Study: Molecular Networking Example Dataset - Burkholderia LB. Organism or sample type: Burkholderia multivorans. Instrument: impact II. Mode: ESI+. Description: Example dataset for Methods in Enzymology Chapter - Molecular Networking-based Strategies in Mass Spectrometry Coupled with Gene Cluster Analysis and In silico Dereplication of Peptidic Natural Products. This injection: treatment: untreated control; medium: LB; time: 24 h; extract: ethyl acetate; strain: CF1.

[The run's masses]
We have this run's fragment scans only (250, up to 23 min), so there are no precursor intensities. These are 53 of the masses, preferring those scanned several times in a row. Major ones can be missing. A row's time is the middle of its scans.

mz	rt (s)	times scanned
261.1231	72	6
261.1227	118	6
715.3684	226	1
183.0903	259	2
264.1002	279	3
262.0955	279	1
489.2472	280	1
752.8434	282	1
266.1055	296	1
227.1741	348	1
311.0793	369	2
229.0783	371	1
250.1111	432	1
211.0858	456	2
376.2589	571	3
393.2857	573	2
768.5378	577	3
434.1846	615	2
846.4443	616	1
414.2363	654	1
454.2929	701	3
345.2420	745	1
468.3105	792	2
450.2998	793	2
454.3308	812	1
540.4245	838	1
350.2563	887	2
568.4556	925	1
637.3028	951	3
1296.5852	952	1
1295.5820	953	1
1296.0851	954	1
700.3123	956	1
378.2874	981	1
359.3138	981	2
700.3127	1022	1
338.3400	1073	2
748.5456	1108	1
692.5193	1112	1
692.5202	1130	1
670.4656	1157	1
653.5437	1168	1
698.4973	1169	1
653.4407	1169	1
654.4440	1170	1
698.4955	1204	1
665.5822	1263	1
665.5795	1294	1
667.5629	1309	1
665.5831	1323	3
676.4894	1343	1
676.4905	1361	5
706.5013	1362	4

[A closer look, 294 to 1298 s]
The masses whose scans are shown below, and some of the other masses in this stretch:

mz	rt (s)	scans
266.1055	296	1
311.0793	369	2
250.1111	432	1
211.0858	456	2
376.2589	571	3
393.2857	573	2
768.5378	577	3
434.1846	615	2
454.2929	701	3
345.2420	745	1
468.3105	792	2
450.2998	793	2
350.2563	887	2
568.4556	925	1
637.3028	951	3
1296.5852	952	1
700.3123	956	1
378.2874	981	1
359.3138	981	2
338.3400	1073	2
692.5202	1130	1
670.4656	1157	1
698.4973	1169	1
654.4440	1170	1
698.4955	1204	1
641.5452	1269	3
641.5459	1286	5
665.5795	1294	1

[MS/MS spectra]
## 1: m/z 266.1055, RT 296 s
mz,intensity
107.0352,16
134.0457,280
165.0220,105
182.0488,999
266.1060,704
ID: Likely CSc1nc(NCC=C(C)CO)c2[nH]cnc2n1 (C11H15N5OS, [M+H]+). Class: Imidazopyrimidines.
Fragment ions:
  266.1060: C11H16N5OS+ precursor
  182.0488: C6H8N5S+ (piece *Nc1nc(SC)nc2nc[nH]c12)
  165.0220: C6H5N4S+ (piece *c1nc(SC)nc2nc[nH]c12)
  134.0457: C5H4N5+ (loss of C6H12OS)
Possible structures for C11H15N5OS [M+H]+ (probability):
  0.72 CSc1nc(NCC=C(C)CO)c2[nH]cnc2n1
  0.28 none of these

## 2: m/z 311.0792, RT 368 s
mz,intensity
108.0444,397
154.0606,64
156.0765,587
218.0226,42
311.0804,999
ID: Likely Sulfadimethoxine, COc1cc(NS(=O)(=O)c2ccc(N)cc2)nc(OC)n1 (C12H14N4O4S, [M+H]+). Class: Benzene and substituted derivatives.
Fragment ions:
  311.0804: C12H15N4O4S+ precursor
  218.0226: C6H8N3O4S+ (piece *S(=O)(=O)Nc1cc(OC)nc(OC)n1)
  156.0765: C6H10N3O2+ (piece *Nc1cc(OC)nc(OC)n1)
  154.0606: C6H8N3O2+ (piece *Nc1cc(OC)nc(OC)n1)
  108.0444: C6H6NO+
Possible structures for C12H14N4O4S [M+H]+ (probability):
  0.81 Sulfadimethoxine, COc1cc(NS(=O)(=O)c2ccc(N)cc2)nc(OC)n1
  0.10 Sulfadoxine, COc1ncnc(NS(=O)(=O)c2ccc(N)cc2)c1OC
  0.06 sulphamoprine, COc1cc(OC)nc(NS(=O)(=O)c2ccc(N)cc2)n1
  0.03 none of these

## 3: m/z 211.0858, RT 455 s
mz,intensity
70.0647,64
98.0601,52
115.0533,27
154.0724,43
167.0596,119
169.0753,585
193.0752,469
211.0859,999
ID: Likely 1-acetyl beta carboline, CC(=O)c1nccc2c1[nH]c1ccccc12 (C13H10N2O, [M+H]+).
Fragment ions:
  211.0859: C13H11N2O+ precursor
  193.0752: C13H9N2+ (loss of H2O)
  169.0753: C11H9N2+ (loss of C2H2O)
  167.0596: C11H7N2+ (loss of C2H4O)
  115.0533: C9H7+ (loss of C4H4N2O)
Possible structures for C13H10N2O [M+H]+ (probability):
  0.73 1-acetyl beta carboline, CC(=O)c1nccc2c1[nH]c1ccccc12
  0.05 1-(3H-benzo[e]benzimidazol-2-yl)ethanone, CC(=O)c1nc2c(ccc3ccccc32)[nH]1
  0.22 none of these

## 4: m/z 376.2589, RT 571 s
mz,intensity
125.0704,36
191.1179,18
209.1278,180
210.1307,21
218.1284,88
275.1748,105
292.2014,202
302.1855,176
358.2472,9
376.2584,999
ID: Tentatively CC(C)(C)C(=O)Nc1cc(NC(=O)C(C)(C)C)cc(NC(=O)C(C)(C)C)c1 (C21H33N3O3, [M+H]+). Class: Benzene and substituted derivatives.
Fragment ions:
  376.2584: C21H34N3O3+ precursor
  358.2472: C21H32N3O2+ (loss of H2O)
  302.1855: C17H24N3O2+ (loss of C4H10O)
  292.2014: C16H26N3O2+ (loss of C5H8O)
  275.1748: C16H23N2O2+ (loss of C5H11NO)
  218.1284: C12H16N3O+ (loss of C9H18O2)
  209.1278: C11H17N2O2+ (loss of C10H17NO)
  191.1179: C11H15N2O+ (loss of C10H19NO2)
  125.0704: C6H9N2O+
Possible structures for C21H33N3O3 [M+H]+ (probability):
  0.69 CC(C)(C)C(=O)Nc1cc(NC(=O)C(C)(C)C)cc(NC(=O)C(C)(C)C)c1
  0.31 none of these

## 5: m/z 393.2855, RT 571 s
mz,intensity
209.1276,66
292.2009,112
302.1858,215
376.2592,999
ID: Appears at about the same time as scan 4, and the two masses fit one molecule, C21H33N3O3, as [M+H]+ there and [M+NH4]+ here. Tentatively CC(C)(C)C(=O)Nc1cc(NC(=O)C(C)(C)C)cc(NC(=O)C(C)(C)C)c1 (C21H33N3O3, [M+NH4]+). Class: Benzene and substituted derivatives.
Fragment ions:
  376.2592: C21H34N3O3+ (loss of NH3)
  292.2009: C16H26N3O2+ (loss of C5H11NO)
  209.1276: C11H17N2O2+ (loss of C10H20N2O)
Possible structures for C21H33N3O3 [M+NH4]+ (probability):
  0.65 CC(C)(C)C(=O)Nc1cc(NC(=O)C(C)(C)C)cc(NC(=O)C(C)(C)C)c1
  0.05 N-[3,5-bis(2-methylbutanoylamino)phenyl]-2-methylbutanamide, CCC(C)C(=O)Nc1cc(NC(=O)C(C)CC)cc(NC(=O)C(C)CC)c1
  0.30 none of these

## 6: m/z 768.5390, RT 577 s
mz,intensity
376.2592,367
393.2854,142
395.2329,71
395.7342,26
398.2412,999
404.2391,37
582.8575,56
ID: Tentatively CC(C)(C)C(=O)Nc1cc(NC(=O)C(C)(C)C)cc(NC(=O)C(C)(C)C)c1 (C21H33N3O3, [2M+NH4]+). Class: Benzene and substituted derivatives. Another ion of the same compound would help confirm this.

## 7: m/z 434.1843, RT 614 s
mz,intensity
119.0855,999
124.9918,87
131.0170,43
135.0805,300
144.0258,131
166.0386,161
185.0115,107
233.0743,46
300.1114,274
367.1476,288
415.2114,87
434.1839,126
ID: Low-mass fragments fit 119.0855 C9H11+.

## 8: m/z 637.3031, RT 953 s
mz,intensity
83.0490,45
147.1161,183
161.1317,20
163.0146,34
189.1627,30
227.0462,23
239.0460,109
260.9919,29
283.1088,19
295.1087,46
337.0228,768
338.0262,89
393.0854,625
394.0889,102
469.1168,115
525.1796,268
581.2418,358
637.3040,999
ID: Tentatively CC(C)(C)c1ccc(OP2(=O)OCC3(CO2)COP(=O)(Oc2ccc(C(C)(C)C)cc2C(C)(C)C)OC3)c(C(C)(C)C)c1 (C33H50O8P2, [M+H]+). A better scan would help confirm this.
Fragment ions:
  637.3040: C33H51O8P2+ precursor
  581.2418: C29H43O8P2+ (loss of C4H8)
  525.1796: C25H35O8P2+ (loss of C8H16)
  469.1168: C21H27O8P2+ (loss of C12H24)
  393.0854: C15H23O8P2+
  163.0146: C5H8O4P+
  147.1161: C11H15+
  83.0490: C5H7O+
Possible structures for C33H50O8P2 [M+H]+ (probability):
  0.60 CC(C)(C)c1ccc(OP2(=O)OCC3(CO2)COP(=O)(Oc2ccc(C(C)(C)C)cc2C(C)(C)C)OC3)c(C(C)(C)C)c1
  0.40 none of these

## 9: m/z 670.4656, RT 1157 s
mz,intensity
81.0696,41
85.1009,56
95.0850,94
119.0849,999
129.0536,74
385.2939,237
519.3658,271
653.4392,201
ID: Best ion formula, uncertain: C40H64NO7+.
Fragment ions:
  653.4392: C40H61O7+ (loss of NH3)
  519.3658: C31H51O6+ (loss of C9H13NO)
  385.2939: C22H41O5+
  129.0536: C6H9O3+
  119.0849: C9H11+
  95.0850: C7H11+
  85.1009: C6H13+
  81.0696: C6H9+
Possible structures for C40H60O7 [M+NH4]+ (probability):
  0.11 CCCCCCCCCCCCCCCC(=O)OCC(O)C1OC(c2ccc(C)c(C)c2)OC2COC(c3ccc(C)c(C)c3)OC21 (in silico)
  0.03 CCCCCCCCCCCCCCCC(=O)OC(CO)C1OC(c2ccc(C)c(C)c2)OC2COC(c3ccc(C)c(C)c3)OC21 (in silico)
  0.86 none of these

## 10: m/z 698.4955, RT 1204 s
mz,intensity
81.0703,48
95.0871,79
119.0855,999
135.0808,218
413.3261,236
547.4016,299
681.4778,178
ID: Best ion formula, uncertain: C42H68NO7+.
Fragment ions:
  547.4016: C33H55O6+ (loss of C9H13NO)
  413.3261: C24H45O5+
  135.0808: C9H11O+
  119.0855: C9H11+
  81.0703: C6H9+
Possible structures for C42H64O7 [M+NH4]+ (probability):
  0.33 CCCCCCCCCCCCCCCCCC(=O)OCC(O)C1OC(c2ccc(C)c(C)c2)OC2COC(c3ccc(C)c(C)c3)OC21
  0.67 none of these

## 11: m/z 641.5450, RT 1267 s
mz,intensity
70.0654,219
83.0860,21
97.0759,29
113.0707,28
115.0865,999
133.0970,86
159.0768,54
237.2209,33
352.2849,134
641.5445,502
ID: Likely formula C37H72N2O6 ([M+H]+, ion C37H73N2O6+). Class: Carboxylic acids and derivatives.
Fragment ions:
  641.5445: C37H73N2O6+ precursor
  352.2849: C21H38NO3+
  159.0768: C6H11N2O3+
  133.0970: C5H13N2O2+
  115.0865: C5H11N2O+
  70.0654: C4H8N+

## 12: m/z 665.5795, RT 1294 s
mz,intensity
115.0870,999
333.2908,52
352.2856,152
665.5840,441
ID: Best ion formula, uncertain: C40H77N2O5+. Class: Carboxylic acids and derivatives.
Fragment ions:
  665.5840: C40H77N2O5+ precursor
  352.2856: C21H38NO3+
  333.2908: C21H37N2O+
  115.0870: C5H11N2O+

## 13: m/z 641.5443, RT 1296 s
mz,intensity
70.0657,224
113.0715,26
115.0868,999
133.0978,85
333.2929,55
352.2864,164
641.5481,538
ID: Likely formula C37H72N2O6 ([M+H]+, ion C37H73N2O6+). Class: Carboxylic acids and derivatives.
Fragment ions:
  641.5481: C37H73N2O6+ precursor
  133.0978: C5H13N2O2+
  115.0868: C5H11N2O+
  70.0657: C4H8N+

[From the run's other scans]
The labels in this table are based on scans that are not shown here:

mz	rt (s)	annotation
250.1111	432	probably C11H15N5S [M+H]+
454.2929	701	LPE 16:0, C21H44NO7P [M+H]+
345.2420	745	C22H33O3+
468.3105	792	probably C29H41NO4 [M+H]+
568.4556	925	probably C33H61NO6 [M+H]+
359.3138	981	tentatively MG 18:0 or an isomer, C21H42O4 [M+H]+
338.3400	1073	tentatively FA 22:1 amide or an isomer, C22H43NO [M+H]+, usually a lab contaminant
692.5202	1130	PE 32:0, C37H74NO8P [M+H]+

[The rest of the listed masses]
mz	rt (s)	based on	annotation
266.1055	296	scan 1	likely CSc1nc(NCC=C(C)CO)c2[nH]cnc2n1, C11H15N5OS [M+H]+
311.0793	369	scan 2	likely Sulfadimethoxine, C12H14N4O4S [M+H]+, often an added standard
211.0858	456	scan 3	likely 1-acetyl beta carboline, C13H10N2O [M+H]+
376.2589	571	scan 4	tentatively CC(C)(C)C(=O)Nc1cc(NC(=O)C(C)(C)C)cc(NC(=O)C(C)(C)C)c1, C21H33N3O3 [M+H]+, usually a lab contaminant
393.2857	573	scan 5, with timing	probably [M+NH4]+ of the molecule that gives 376.2589 (C21H33N3O3), usually a lab contaminant
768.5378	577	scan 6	tentatively CC(C)(C)C(=O)Nc1cc(NC(=O)C(C)(C)C)cc(NC(=O)C(C)(C)C)c1, C21H33N3O3 [2M+NH4]+, usually a lab contaminant
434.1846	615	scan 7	not assigned
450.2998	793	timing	probably [M+H-H2O]+ of the molecule that gives 468.3105 (C29H41NO4)
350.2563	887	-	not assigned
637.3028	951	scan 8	tentatively CC(C)(C)c1ccc(OP2(=O)OCC3(CO2)COP(=O)(Oc2ccc(C(C)(C)C)cc2C(C)(C)C)OC3)c(C(C)(C)C)c1, C33H50O8P2 [M+H]+, usually a lab contaminant
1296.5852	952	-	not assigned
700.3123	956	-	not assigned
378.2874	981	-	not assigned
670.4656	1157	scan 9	tentatively C40H64NO7+
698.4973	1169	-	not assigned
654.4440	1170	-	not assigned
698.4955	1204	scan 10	tentatively C42H68NO7+
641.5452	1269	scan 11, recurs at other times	probably C37H72N2O6 [M+H]+ (perhaps background, or a peak's tail)
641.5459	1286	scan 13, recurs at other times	probably C37H72N2O6 [M+H]+ (perhaps background, or a peak's tail)
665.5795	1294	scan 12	tentatively C40H77N2O5+

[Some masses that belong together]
- At 571 s, 2 masses probably come from one molecule, tentatively CC(C)(C)C(=O)Nc1cc(NC(=O)C(C)(C)C)cc(NC(=O)C(C)(C)C)c1 (C21H33N3O3), usually a lab contaminant: 376.2589 [M+H]+ and 393.2857 [M+NH4]+.
- At 792 s, 2 masses probably come from one molecule, C29H41NO4: 468.3105 [M+H]+ and 450.2998 [M+H-H2O]+.